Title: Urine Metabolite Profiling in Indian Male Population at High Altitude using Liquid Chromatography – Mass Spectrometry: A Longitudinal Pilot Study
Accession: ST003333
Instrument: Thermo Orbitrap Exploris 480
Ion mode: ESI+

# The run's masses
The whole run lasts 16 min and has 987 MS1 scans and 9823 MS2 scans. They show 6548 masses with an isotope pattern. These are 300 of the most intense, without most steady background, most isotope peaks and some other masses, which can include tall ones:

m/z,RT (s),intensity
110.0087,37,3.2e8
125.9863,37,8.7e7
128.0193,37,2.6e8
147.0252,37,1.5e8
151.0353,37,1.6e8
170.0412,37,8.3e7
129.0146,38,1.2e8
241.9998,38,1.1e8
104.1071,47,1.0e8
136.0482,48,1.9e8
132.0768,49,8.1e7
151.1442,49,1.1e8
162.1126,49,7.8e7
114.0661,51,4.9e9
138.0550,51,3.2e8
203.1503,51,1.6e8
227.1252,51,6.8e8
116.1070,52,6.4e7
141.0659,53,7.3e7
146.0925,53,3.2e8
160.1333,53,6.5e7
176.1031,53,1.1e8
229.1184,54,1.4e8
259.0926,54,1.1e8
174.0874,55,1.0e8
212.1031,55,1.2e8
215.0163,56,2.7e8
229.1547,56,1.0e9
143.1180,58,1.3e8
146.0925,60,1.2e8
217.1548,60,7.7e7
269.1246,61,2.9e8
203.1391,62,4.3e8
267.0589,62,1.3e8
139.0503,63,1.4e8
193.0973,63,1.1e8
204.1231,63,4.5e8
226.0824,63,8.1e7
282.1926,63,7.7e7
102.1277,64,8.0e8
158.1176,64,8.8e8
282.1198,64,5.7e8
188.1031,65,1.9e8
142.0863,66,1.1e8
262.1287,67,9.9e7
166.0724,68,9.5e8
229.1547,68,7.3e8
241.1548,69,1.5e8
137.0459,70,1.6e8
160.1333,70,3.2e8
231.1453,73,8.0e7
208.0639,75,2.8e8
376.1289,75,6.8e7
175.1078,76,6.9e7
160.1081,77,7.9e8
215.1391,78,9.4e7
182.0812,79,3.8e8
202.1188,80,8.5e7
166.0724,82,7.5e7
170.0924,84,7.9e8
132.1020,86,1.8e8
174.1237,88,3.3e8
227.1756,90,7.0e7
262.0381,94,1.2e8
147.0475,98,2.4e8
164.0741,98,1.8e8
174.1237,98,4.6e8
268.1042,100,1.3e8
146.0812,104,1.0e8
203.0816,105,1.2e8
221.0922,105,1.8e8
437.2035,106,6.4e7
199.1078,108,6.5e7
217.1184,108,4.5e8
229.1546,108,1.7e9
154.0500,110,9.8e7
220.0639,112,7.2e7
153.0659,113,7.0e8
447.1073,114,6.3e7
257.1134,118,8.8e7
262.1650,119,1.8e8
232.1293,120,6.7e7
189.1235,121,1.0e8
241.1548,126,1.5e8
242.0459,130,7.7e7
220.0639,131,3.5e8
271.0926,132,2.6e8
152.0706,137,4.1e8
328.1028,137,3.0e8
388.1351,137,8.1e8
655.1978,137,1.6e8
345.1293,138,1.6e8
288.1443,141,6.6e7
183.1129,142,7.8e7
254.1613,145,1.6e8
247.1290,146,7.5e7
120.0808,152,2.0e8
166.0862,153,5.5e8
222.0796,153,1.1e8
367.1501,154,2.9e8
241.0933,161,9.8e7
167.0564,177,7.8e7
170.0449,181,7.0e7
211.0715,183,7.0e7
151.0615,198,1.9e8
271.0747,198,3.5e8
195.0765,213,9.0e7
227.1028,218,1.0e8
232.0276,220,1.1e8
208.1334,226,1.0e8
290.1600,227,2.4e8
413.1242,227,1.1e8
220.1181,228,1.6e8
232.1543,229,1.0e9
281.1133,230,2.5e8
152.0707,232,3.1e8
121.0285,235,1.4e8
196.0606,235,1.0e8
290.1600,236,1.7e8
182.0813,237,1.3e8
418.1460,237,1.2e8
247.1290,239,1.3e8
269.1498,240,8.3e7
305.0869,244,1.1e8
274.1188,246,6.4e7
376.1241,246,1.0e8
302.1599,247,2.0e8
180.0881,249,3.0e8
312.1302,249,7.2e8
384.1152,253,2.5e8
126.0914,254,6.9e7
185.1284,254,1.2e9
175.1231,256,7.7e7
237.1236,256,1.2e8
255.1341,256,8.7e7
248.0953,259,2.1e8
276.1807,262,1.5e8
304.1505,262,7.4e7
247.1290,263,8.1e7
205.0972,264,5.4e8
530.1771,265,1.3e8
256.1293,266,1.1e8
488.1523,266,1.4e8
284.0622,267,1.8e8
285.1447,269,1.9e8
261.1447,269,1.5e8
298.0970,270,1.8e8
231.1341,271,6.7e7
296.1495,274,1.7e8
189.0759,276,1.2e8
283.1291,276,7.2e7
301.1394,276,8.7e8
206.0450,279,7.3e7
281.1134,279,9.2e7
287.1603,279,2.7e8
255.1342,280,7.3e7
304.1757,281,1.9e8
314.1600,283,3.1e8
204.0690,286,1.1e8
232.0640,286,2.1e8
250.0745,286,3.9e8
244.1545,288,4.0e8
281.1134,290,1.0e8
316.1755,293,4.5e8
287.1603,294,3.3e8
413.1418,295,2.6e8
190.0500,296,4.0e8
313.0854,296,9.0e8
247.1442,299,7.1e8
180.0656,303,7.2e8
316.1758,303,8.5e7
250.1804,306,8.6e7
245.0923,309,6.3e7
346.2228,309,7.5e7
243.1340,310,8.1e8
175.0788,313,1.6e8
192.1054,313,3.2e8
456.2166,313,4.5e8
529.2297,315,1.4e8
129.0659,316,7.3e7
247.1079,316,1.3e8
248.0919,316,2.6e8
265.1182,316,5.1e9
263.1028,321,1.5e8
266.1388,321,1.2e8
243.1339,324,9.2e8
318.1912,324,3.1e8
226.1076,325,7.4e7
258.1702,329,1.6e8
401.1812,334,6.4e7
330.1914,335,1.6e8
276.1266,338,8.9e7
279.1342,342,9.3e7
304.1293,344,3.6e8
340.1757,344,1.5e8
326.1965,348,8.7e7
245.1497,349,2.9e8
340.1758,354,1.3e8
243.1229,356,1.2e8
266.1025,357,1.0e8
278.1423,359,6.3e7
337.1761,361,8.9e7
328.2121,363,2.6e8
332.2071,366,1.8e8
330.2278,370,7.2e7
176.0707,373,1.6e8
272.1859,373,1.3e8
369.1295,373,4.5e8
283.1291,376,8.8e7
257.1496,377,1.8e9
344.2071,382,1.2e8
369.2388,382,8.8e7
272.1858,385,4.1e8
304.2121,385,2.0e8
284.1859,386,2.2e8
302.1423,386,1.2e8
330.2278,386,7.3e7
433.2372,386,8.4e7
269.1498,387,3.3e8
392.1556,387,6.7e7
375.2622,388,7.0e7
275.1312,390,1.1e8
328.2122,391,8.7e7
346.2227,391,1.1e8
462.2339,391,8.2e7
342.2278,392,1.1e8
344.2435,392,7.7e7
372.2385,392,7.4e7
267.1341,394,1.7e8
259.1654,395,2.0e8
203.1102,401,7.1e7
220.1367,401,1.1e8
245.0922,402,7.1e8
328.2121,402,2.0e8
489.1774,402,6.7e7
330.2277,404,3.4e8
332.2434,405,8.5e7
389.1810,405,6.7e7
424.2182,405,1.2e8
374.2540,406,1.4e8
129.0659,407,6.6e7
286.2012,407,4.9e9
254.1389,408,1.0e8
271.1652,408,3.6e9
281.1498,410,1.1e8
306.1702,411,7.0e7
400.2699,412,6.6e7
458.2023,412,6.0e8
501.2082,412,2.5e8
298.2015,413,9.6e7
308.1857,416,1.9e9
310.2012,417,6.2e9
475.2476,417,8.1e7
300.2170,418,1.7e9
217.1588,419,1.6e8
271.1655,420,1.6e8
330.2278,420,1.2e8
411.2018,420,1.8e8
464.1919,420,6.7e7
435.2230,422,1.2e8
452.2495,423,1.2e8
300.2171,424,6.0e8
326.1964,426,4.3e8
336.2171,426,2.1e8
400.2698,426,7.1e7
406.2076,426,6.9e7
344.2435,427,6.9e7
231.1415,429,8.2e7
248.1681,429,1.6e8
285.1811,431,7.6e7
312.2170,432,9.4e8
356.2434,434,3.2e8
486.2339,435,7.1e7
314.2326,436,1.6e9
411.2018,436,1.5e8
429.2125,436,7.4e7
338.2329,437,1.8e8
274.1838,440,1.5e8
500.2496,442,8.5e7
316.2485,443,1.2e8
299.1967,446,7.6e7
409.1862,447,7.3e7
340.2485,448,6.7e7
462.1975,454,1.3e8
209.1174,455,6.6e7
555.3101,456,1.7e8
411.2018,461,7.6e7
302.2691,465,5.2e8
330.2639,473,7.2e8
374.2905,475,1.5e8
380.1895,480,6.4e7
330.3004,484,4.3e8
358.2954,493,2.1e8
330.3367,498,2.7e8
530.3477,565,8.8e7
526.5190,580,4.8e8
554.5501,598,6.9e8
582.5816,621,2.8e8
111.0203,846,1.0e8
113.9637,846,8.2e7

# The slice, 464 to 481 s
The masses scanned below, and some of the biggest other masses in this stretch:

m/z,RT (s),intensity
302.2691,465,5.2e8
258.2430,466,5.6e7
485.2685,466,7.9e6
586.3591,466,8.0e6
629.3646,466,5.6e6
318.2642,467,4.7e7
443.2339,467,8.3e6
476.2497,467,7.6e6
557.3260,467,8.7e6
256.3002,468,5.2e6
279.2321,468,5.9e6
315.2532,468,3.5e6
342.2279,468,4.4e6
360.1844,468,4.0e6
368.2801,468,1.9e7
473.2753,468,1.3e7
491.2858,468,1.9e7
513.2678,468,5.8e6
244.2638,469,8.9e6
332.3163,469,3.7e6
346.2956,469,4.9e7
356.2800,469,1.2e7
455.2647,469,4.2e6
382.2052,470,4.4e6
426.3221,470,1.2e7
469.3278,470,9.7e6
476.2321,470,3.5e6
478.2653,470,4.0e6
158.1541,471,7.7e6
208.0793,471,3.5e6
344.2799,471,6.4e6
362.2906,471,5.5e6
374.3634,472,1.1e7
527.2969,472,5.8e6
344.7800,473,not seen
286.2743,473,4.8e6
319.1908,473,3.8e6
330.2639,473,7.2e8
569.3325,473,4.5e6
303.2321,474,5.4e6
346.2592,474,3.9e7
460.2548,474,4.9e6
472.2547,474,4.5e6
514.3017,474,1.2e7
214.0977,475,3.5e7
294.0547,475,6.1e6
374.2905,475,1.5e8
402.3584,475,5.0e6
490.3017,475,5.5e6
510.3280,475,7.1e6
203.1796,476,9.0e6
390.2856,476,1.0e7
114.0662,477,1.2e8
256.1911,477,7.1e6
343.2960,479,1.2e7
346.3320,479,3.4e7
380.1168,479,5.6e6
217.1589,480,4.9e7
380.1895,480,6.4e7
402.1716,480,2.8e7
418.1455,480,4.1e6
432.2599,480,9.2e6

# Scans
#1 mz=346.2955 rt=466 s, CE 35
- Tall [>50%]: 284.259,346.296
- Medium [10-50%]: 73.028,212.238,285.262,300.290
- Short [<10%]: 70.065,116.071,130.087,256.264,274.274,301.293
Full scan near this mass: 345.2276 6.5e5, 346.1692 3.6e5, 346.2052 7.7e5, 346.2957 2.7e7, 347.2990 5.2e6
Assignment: Ion C19H40NO4+, likely [M+H]+ of C19H39NO4; structure open.
Assigned peaks: 73.028 C3H5O2+ | 116.071 C5H10NO2+ | 212.238 C14H30N+ | 256.264 C16H34NO+ loss of C3H6O3 | 274.274 C16H36NO2+ loss of C3H4O2 | 284.259 C17H34NO2+ loss of C2H6O2 | 300.290 C18H38NO2+ loss of CH2O2 | 346.296 C19H40NO4+ (precursor)

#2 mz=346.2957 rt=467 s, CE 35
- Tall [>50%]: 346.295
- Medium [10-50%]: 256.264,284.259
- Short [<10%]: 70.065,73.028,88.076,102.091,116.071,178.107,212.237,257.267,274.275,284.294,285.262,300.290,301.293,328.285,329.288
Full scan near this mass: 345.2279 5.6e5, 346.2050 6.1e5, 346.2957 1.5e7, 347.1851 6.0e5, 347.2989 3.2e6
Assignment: Ion formula probably C19H40NO4+.
Assigned peaks: 73.028 C3H5O2+ | 88.076 C4H10NO+ | 102.091 C5H12NO+ | 212.237 C14H30N+ | 256.264 C16H34NO+ loss of C3H6O3 | 274.275 C16H36NO2+ loss of C3H4O2 | 284.259 C17H34NO2+ loss of C2H6O2 | 300.290 C18H38NO2+ loss of CH2O2 | 328.285 C19H38NO3+ loss of H2O | 346.295 C19H40NO4+ (precursor)

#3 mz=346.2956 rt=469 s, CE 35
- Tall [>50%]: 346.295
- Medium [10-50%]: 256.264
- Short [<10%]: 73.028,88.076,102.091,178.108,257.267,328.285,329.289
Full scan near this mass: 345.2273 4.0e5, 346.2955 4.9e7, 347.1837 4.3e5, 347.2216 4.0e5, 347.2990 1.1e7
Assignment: Ion formula probably C19H40NO4+.
Assigned peaks: 88.076 C4H10NO+ | 102.091 C5H12NO+ | 256.264 C16H34NO+ loss of C3H6O3 | 328.285 C19H38NO3+ loss of H2O | 346.295 C19H40NO4+ (precursor)

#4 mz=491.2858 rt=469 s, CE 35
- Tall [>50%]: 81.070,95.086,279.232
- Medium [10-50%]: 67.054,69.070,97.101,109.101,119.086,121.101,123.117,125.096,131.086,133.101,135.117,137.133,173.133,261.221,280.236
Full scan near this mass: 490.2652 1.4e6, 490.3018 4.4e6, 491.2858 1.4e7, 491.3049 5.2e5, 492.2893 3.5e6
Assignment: Ion C24H43O10+, likely [M+H]+ of C24H42O10; structure open. Class: Fatty Acyls.
Assigned peaks: 67.054 C5H7+ | 69.070 C5H9+ | 81.070 C6H9+ | 95.086 C7H11+ | 97.101 C7H13+ | 109.101 C8H13+ | 119.086 C9H11+ | 121.101 C9H13+ | 123.117 C9H15+ | 125.096 C8H13O+ | 131.086 C10H11+ | 133.101 C10H13+ | 135.117 C10H15+ | 137.133 C10H17+ | 173.133 C13H17+ | 261.221 C18H29O+ | 279.232 C18H31O2+
Possible structures for C24H42O10 [M+H]+ (probability): 9-Hydroxy-10-O-glucuronoside-12Z-octadecenoate, CCCCCC=CCC(OC1OC(C(=O)O)C(O)C(O)C1O)C(O)CCCCCCCC(=O)O (0.10) | 12-Hydroxy-13-O-glucuronoside-octadec-9Z-enoate, CCCCCC(O)C(CC=CCCCCCCCC(=O)O)OC1OC(C(=O)O)C(O)C(O)C1O (0.08) | 12-O-Glucuronoside-13-hydroxyoctadec-9Z-enoate, CCCCCC(OC1OC(C(=O)O)C(O)C(O)C1O)C(O)CC=CCCCCCCCC(=O)O (0.08) | none of these (0.74)

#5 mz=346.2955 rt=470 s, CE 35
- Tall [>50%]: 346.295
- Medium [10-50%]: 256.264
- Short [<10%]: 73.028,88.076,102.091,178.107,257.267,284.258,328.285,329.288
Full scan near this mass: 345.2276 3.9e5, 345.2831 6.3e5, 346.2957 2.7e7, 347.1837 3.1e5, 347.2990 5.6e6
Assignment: Ion formula probably C19H40NO4+.
Assigned peaks: 73.028 C3H5O2+ | 88.076 C4H10NO+ | 102.091 C5H12NO+ | 256.264 C16H34NO+ loss of C3H6O3 | 328.285 C19H38NO3+ loss of H2O | 346.295 C19H40NO4+ (precursor)

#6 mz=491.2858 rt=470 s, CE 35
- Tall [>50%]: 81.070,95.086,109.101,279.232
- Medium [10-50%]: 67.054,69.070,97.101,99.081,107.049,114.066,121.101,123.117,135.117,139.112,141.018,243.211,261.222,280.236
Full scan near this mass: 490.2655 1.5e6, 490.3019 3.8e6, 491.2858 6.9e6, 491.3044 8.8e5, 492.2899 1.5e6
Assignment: Ion C24H43O10+, likely [M+H]+ of C24H42O10; structure open.
Assigned peaks: 67.054 C5H7+ | 69.070 C5H9+ | 81.070 C6H9+ | 95.086 C7H11+ | 97.101 C7H13+ | 99.081 C6H11O+ | 107.049 C7H7O+ | 109.101 C8H13+ | 121.101 C9H13+ | 123.117 C9H15+ | 135.117 C10H15+ | 139.112 C9H15O+ | 141.018 C6H5O4+ | 243.211 C18H27+ | 261.222 C18H29O+ | 279.232 C18H31O2+
Possible structures for C24H42O10 [M+H]+ (probability): 9-Hydroxy-10-O-glucuronoside-12Z-octadecenoate, CCCCCC=CCC(OC1OC(C(=O)O)C(O)C(O)C1O)C(O)CCCCCCCC(=O)O (0.11) | 12-O-Glucuronoside-13-hydroxyoctadec-9Z-enoate, CCCCCC(OC1OC(C(=O)O)C(O)C(O)C1O)C(O)CC=CCCCCCCCC(=O)O (0.09) | 12-Hydroxy-13-O-glucuronoside-octadec-9Z-enoate, CCCCCC(O)C(CC=CCCCCCCCC(=O)O)OC1OC(C(=O)O)C(O)C(O)C1O (0.06) | none of these (0.74)

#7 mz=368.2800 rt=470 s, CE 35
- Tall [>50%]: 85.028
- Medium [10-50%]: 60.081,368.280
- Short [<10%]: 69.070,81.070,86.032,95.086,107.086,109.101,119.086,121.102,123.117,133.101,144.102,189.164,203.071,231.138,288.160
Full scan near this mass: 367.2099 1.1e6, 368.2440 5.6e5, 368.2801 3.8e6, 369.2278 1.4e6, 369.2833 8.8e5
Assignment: Ion formula C21H38NO4+; adduct and structure open. Class: Fatty Acyls.
Assigned peaks: 60.081 C3H10N+ | 69.070 C5H9+ | 81.070 C6H9+ | 85.028 C4H5O2+ | 95.086 C7H11+ | 107.086 C8H11+ | 109.101 C8H13+ | 119.086 C9H11+ | 121.102 C9H13+ | 123.117 C9H15+ | 133.101 C10H13+ | 189.164 C14H21+ | 368.280 C21H38NO4+ (precursor)

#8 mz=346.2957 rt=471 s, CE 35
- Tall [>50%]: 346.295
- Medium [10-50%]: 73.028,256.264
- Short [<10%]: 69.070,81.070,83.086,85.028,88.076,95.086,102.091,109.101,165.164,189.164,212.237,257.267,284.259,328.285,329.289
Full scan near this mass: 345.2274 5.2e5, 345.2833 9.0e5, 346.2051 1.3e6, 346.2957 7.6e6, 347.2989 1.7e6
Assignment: Ion formula probably C19H40NO4+.
Assigned peaks: 69.070 C5H9+ | 73.028 C3H5O2+ | 81.070 C6H9+ | 85.028 C4H5O2+ | 88.076 C4H10NO+ | 95.086 C7H11+ | 102.091 C5H12NO+ | 109.101 C8H13+ | 165.164 C12H21+ | 189.164 C14H21+ | 212.237 C14H30N+ | 256.264 C16H34NO+ loss of C3H6O3 | 284.259 C17H34NO2+ loss of C2H6O2 | 328.285 C19H38NO3+ loss of H2O | 346.295 C19H40NO4+ (precursor)

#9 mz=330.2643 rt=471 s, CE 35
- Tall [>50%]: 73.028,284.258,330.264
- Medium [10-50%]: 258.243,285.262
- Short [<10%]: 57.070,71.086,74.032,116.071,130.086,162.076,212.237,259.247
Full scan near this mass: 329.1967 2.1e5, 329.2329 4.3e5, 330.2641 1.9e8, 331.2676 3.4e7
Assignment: Ion formula C18H36NO4+; adduct and structure open. Class: Carboxylic acids and derivatives.
Assigned peaks: 57.070 C4H9+ | 73.028 C3H5O2+ | 116.071 C5H10NO2+ | 212.237 C14H30N+ | 258.243 C15H32NO2+ loss of C3H4O2 | 284.258 C17H34NO2+ loss of CH2O2 | 330.264 C18H36NO4+ (precursor)

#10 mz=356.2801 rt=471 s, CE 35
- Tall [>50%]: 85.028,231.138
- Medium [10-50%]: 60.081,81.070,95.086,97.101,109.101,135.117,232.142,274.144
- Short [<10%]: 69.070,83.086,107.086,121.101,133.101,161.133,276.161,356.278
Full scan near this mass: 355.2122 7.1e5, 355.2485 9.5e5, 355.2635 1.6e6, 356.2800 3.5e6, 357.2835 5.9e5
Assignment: [M+H]+ of CAR 13:1, C20H37NO4 (rule-based lipid annotation).
Assigned peaks: 60.081 C3H10N+ | 69.070 C5H9+ | 81.070 C6H9+ | 83.086 C6H11+ | 85.028 C4H5O2+ | 95.086 C7H11+ | 97.101 C7H13+ | 107.086 C8H11+ | 109.101 C8H13+ | 121.101 C9H13+ | 133.101 C10H13+ | 135.117 C10H15+ | 161.133 C12H17+ | 356.278 C20H38NO4+ (precursor)

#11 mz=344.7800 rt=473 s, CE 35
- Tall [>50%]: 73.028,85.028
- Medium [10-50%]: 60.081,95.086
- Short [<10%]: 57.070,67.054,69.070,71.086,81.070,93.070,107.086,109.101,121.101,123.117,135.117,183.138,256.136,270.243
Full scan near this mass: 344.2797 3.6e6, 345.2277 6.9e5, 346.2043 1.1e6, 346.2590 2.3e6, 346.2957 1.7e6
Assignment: Low-mass fragments fit 135.117 C10H15+, 121.101 C9H13+, 109.101 C8H13+, 95.086 C7H11+, 85.028 C4H5O2+, 81.070 C6H9+, 73.028 C3H5O2+, 69.070 C5H9+, 60.081 C3H10N+. Often a marker: 85.028 (the acylcarnitine marker); isomers are possible. No confident formula. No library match.

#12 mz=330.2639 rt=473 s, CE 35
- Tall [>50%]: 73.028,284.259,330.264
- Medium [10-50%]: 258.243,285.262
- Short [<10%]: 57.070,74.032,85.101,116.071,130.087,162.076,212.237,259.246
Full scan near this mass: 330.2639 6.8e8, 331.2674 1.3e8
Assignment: Ion formula C18H36NO4+; adduct and structure open. Class: Carboxylic acids and derivatives.
Assigned peaks: 57.070 C4H9+ | 73.028 C3H5O2+ | 116.071 C5H10NO2+ | 212.237 C14H30N+ | 258.243 C15H32NO2+ loss of C3H4O2 | 284.259 C17H34NO2+ loss of CH2O2 | 330.264 C18H36NO4+ (precursor)

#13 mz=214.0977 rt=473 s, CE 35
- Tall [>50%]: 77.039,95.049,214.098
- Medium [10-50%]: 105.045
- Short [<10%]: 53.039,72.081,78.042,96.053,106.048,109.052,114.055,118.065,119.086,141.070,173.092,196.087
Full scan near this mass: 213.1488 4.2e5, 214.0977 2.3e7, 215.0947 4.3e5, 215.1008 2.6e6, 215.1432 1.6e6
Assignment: Ion formula C12H12N3O+; adduct and structure open.
Assigned peaks: 77.039 C6H5+ | 95.049 C6H7O+ | 105.045 C6H5N2+ | 118.065 C8H8N+ loss of C4H4N2O | 119.086 C9H11+ loss of C3HN3O | 196.087 C12H10N3+ loss of H2O | 214.098 C12H12N3O+ (precursor)

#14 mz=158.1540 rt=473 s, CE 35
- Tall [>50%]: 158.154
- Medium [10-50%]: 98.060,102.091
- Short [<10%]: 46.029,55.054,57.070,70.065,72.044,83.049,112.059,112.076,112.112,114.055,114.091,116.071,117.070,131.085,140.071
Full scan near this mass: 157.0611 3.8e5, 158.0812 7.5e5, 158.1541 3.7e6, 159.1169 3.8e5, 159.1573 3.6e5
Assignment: Ion formula C9H20NO+; adduct and structure open.
Assigned peaks: 46.029 CH4NO+ | 55.054 C4H7+ | 57.070 C4H9+ | 70.065 C4H8N+ loss of C5H12O | 72.044 C3H6NO+ loss of C6H14 | 83.049 C5H7O+ | 102.091 C5H12NO+ loss of C4H8 | 112.112 C7H14N+ loss of C2H6O | 114.091 C6H12NO+ loss of C3H8 | 158.154 C9H20NO+ (precursor)

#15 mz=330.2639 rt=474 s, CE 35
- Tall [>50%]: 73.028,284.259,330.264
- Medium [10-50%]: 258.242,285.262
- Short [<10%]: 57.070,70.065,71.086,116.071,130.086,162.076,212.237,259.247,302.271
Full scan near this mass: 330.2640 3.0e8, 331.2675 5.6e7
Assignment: Ion formula C18H36NO4+; adduct and structure open.
Assigned peaks: 57.070 C4H9+ | 73.028 C3H5O2+ | 116.071 C5H10NO2+ | 212.237 C14H30N+ | 258.242 C15H32NO2+ loss of C3H4O2 | 284.259 C17H34NO2+ loss of CH2O2 | 330.264 C18H36NO4+ (precursor)

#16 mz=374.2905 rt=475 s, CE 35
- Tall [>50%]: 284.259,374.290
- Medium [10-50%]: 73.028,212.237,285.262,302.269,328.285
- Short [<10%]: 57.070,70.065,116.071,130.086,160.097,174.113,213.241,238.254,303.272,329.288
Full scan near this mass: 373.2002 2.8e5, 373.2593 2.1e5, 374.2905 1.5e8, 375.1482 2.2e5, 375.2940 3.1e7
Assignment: Ion formula probably C20H40NO5+.
Assigned peaks: 73.028 C3H5O2+ | 116.071 C5H10NO2+ | 160.097 C7H14NO3+ | 212.237 C14H30N+ | 284.259 C17H34NO2+ loss of C3H6O3 | 302.269 C17H36NO3+ loss of C3H4O2 | 328.285 C19H38NO3+ loss of CH2O2 | 374.290 C20H40NO5+ (precursor)

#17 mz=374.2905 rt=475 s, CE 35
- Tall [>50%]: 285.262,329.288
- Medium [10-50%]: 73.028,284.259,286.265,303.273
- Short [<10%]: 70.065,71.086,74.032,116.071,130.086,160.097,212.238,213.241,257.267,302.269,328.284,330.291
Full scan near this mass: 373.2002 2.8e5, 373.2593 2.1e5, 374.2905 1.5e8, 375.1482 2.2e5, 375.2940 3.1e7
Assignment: Ion formula probably C20H40NO5+. A better scan would help confirm this.

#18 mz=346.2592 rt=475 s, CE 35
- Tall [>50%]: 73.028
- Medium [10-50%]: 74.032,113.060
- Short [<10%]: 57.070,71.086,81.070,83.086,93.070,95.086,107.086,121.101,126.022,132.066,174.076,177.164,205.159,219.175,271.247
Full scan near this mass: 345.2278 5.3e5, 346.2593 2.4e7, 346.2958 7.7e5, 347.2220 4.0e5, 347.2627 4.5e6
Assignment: Ion formula probably C18H36NO5+.
Assigned peaks: 57.070 C4H9+ | 73.028 C3H5O2+ | 113.060 C6H9O2+ | 132.066 C5H10NO3+ | 219.175 C15H23O+
Possible structures for C18H36NO5 [M]+ (probability): CCCCCCCCCCCC[N+](CCO)(CC(=O)O)CC(=O)O (in silico) (0.12) | none of these (0.88)

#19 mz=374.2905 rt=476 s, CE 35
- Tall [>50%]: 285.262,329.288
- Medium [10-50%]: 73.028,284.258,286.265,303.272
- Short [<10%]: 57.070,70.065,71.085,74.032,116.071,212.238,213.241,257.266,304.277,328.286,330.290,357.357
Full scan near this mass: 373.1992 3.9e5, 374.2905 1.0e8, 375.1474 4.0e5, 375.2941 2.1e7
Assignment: Ion formula probably C20H40NO5+. A better scan would help confirm this.

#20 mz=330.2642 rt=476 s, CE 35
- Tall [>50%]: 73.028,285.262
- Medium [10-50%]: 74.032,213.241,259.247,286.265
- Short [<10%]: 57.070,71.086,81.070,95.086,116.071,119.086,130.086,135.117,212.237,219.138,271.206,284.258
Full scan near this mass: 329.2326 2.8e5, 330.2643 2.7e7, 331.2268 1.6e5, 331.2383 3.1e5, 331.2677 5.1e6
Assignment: Ion formula C18H36NO4+; adduct and structure open. A better scan would help confirm this. Much of the strong signal is not assigned to this ion.

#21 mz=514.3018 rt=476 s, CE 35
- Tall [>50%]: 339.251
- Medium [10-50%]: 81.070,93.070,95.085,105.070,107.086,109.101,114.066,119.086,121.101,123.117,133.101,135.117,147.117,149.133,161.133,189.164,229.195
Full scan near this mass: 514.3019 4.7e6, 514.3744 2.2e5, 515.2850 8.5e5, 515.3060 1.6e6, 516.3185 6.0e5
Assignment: Low-mass fragments fit 161.133 C12H17+, 149.133 C11H17+, 147.117 C11H15+, 135.117 C10H15+, 133.101 C10H13+, 123.117 C9H15+, 121.101 C9H13+, 119.086 C9H11+, 114.066 C4H8N3O+, 109.101 C8H13+, 107.086 C8H11+, 105.070 C8H9+, 95.085 C7H11+, 93.070 C7H9+, 81.070 C6H9+. No confident formula. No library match.

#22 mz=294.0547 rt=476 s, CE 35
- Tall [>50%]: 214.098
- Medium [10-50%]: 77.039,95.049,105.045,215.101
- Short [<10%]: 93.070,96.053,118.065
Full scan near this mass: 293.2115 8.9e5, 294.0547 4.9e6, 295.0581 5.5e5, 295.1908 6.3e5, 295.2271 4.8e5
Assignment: Ion C12H12N3O4S+, likely [M+H]+ of C12H11N3O4S; structure open.
Assigned peaks: 77.039 C6H5+ | 95.049 C6H7O+ | 105.045 C6H5N2+ | 118.065 C8H8N+ | 214.098 C12H12N3O+ loss of SO3
Possible structures for C12H11N3O4S [M+H]+ (probability): (2-amino-5-phenyldiazenylphenyl) hydrogen sulfate, Nc1ccc(N=Nc2ccccc2)cc1OS(=O)(=O)O (0.17) | O=S(=O)(O)ONc1ccc(N=Nc2ccccc2)cc1 (in silico) (0.09) | none of these (0.74)

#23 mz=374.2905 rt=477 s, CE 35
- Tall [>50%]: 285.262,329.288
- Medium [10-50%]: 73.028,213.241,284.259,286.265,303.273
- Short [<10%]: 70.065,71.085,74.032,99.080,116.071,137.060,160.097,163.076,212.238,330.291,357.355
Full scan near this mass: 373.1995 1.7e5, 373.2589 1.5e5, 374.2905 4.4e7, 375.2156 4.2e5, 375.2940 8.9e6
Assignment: Ion formula probably C20H40NO5+. A better scan would help confirm this.

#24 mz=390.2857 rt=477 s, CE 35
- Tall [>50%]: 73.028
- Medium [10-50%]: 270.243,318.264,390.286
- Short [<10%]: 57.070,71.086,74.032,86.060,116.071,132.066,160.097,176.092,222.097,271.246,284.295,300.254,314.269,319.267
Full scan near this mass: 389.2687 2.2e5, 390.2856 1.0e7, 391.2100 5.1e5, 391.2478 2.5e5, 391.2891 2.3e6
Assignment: Level 4: C20H39NO6 | [M+H]+.
Assigned peaks: 57.070 C4H9+ | 73.028 C3H5O2+ | 86.060 C4H8NO+ | 132.066 C5H10NO3+ | 176.092 C7H14NO4+ | 222.097 C8H16NO6+ | 270.243 C16H32NO2+ | 300.254 C17H34NO3+ loss of C3H6O3 | 318.264 C17H36NO4+ loss of C3H4O2 | 390.286 C20H40NO6+ (precursor)

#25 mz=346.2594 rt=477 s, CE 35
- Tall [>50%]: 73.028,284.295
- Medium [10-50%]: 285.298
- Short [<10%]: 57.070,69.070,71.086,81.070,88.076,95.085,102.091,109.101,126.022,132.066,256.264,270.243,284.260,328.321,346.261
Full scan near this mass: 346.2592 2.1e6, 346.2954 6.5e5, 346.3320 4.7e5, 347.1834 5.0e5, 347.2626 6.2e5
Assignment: Ion formula probably C18H36NO5+. A better scan would help confirm this.

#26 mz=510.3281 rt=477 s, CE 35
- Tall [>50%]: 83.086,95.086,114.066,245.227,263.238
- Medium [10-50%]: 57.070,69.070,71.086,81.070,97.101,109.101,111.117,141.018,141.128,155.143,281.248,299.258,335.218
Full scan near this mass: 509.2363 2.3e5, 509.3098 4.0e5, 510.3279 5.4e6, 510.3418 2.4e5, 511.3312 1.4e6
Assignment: Ion C24H48NO10+, likely [M+NH4]+ of C24H44O10; structure open.
Assigned peaks: 57.070 C4H9+ | 69.070 C5H9+ | 71.086 C5H11+ | 81.070 C6H9+ | 83.086 C6H11+ | 95.086 C7H11+ | 97.101 C7H13+ | 109.101 C8H13+ | 111.117 C8H15+ | 141.018 C6H5O4+ | 141.128 C9H17O+ | 155.143 C10H19O+ | 245.227 C18H29+ | 263.238 C18H31O+ | 281.248 C18H33O2+ | 299.258 C18H35O3+

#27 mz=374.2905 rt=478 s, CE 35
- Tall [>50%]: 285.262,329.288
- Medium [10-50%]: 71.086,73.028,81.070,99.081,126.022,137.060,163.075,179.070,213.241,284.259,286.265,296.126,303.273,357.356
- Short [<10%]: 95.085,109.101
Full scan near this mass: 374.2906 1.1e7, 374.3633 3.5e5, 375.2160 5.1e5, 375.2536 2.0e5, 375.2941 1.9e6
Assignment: Ion formula probably C20H40NO5+. A better scan would help confirm this.

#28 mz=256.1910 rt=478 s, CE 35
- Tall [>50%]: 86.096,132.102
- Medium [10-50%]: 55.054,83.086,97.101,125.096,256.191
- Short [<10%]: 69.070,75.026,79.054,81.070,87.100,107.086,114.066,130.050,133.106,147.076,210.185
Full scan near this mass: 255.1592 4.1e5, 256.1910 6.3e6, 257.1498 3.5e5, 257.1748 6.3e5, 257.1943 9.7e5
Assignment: Ion C14H26NO3+, likely [M+H]+ of C14H25NO3; structure open. Class: Carboxylic acids and derivatives.
Assigned peaks: 55.054 C4H7+ | 69.070 C5H9+ | 81.070 C6H9+ | 83.086 C6H11+ | 86.096 C5H12N+ | 97.101 C7H13+ | 107.086 C8H11+ | 125.096 C8H13O+ | 130.050 C5H8NO3+ | 132.102 C6H14NO2+ | 210.185 C13H24NO+ loss of CH2O2 | 256.191 C14H26NO3+ (precursor)

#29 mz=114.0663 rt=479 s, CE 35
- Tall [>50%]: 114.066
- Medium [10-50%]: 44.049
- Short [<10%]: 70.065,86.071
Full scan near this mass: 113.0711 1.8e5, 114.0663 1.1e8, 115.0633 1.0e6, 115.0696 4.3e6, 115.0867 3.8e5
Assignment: Ion C4H8N3O+, likely [M+H]+ of C4H7N3O; structure open.
Assigned peaks: 44.049 C2H6N+ loss of C2H2N2O | 86.071 C3H8N3+ loss of CO | 114.066 C4H8N3O+ (precursor)
Possible structures for C4H7N3O [M+H]+ (probability): Creatinine, CN1CC(=O)NC1=N (0.36) | none of these (0.64)

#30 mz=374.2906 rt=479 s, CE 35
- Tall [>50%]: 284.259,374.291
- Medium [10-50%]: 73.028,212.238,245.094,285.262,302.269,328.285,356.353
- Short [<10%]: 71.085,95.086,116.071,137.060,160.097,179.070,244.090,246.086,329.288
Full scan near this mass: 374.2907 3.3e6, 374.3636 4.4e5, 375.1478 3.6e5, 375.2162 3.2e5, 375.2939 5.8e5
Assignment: Ion formula probably C20H40NO5+.
Assigned peaks: 71.085 C5H11+ | 73.028 C3H5O2+ | 95.086 C7H11+ | 116.071 C5H10NO2+ | 137.060 C8H9O2+ | 160.097 C7H14NO3+ | 179.070 C10H11O3+ | 212.238 C14H30N+ | 284.259 C17H34NO2+ loss of C3H6O3 | 302.269 C17H36NO3+ loss of C3H4O2 | 328.285 C19H38NO3+ loss of CH2O2 | 374.291 C20H40NO5+ (precursor)

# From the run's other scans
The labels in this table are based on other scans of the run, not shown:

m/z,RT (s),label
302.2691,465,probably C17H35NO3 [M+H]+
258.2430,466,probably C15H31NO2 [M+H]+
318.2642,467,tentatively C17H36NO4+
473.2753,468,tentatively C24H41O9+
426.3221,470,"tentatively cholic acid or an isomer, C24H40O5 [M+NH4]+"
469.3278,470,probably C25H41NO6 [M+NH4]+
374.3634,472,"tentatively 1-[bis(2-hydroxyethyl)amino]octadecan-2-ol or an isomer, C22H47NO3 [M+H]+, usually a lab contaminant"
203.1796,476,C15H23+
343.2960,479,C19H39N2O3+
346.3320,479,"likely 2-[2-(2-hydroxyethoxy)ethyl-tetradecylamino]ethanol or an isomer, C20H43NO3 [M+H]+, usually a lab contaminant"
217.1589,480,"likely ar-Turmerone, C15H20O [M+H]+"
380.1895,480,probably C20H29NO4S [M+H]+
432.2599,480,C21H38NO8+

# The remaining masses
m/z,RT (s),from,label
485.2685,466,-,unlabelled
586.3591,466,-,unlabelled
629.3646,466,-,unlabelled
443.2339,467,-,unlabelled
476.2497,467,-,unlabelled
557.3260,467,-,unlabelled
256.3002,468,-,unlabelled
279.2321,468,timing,probably an in-source fragment of the molecule that gives 491.2858 (C24H42O10)
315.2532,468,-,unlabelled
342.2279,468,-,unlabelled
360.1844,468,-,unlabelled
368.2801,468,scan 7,C21H38NO4+
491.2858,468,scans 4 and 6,probably C24H42O10 [M+H]+
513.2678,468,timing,probably [M+Na]+ of the molecule that gives 491.2858 (C24H42O10)
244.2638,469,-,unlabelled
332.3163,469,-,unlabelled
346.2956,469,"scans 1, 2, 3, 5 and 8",probably C19H39NO4 [M+H]+
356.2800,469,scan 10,"CAR 13:1, C20H37NO4 [M+H]+"
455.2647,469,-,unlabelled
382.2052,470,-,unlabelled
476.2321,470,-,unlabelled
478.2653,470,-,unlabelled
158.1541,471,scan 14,C9H20NO+
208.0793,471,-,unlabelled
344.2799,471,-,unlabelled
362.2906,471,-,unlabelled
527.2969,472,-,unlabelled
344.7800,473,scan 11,unlabelled
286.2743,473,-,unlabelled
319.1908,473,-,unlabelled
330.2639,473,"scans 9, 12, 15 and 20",C18H36NO4+
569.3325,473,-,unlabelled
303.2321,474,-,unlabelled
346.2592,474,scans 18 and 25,tentatively C18H36NO5+
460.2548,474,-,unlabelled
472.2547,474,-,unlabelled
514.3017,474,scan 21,unlabelled
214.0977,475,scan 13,C12H12N3O+
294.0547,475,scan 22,probably C12H11N3O4S [M+H]+
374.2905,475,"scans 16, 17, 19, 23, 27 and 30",tentatively C20H40NO5+
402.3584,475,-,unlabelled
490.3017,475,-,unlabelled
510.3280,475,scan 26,probably C24H44O10 [M+NH4]+
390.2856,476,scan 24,probably C20H39NO6 [M+H]+
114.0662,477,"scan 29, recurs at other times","probably C4H7N3O [M+H]+ (perhaps background, or a peak's tail)"
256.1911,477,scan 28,probably C14H25NO3 [M+H]+
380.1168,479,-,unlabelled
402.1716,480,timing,probably [M+Na]+ of the molecule that gives 380.1895 (C20H29NO4S)
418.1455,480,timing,probably [M+K]+ of the molecule that gives 380.1895 (C20H29NO4S)

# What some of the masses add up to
- At 468 s, 3 masses probably come from one molecule, C24H42O10: 491.2858 [M+H]+, 513.2678 [M+Na]+ and 279.2321 fragment.
- At 480 s, 3 masses probably come from one molecule, C20H29NO4S: 380.1895 [M+H]+, 402.1716 [M+Na]+ and 418.1455 [M+K]+.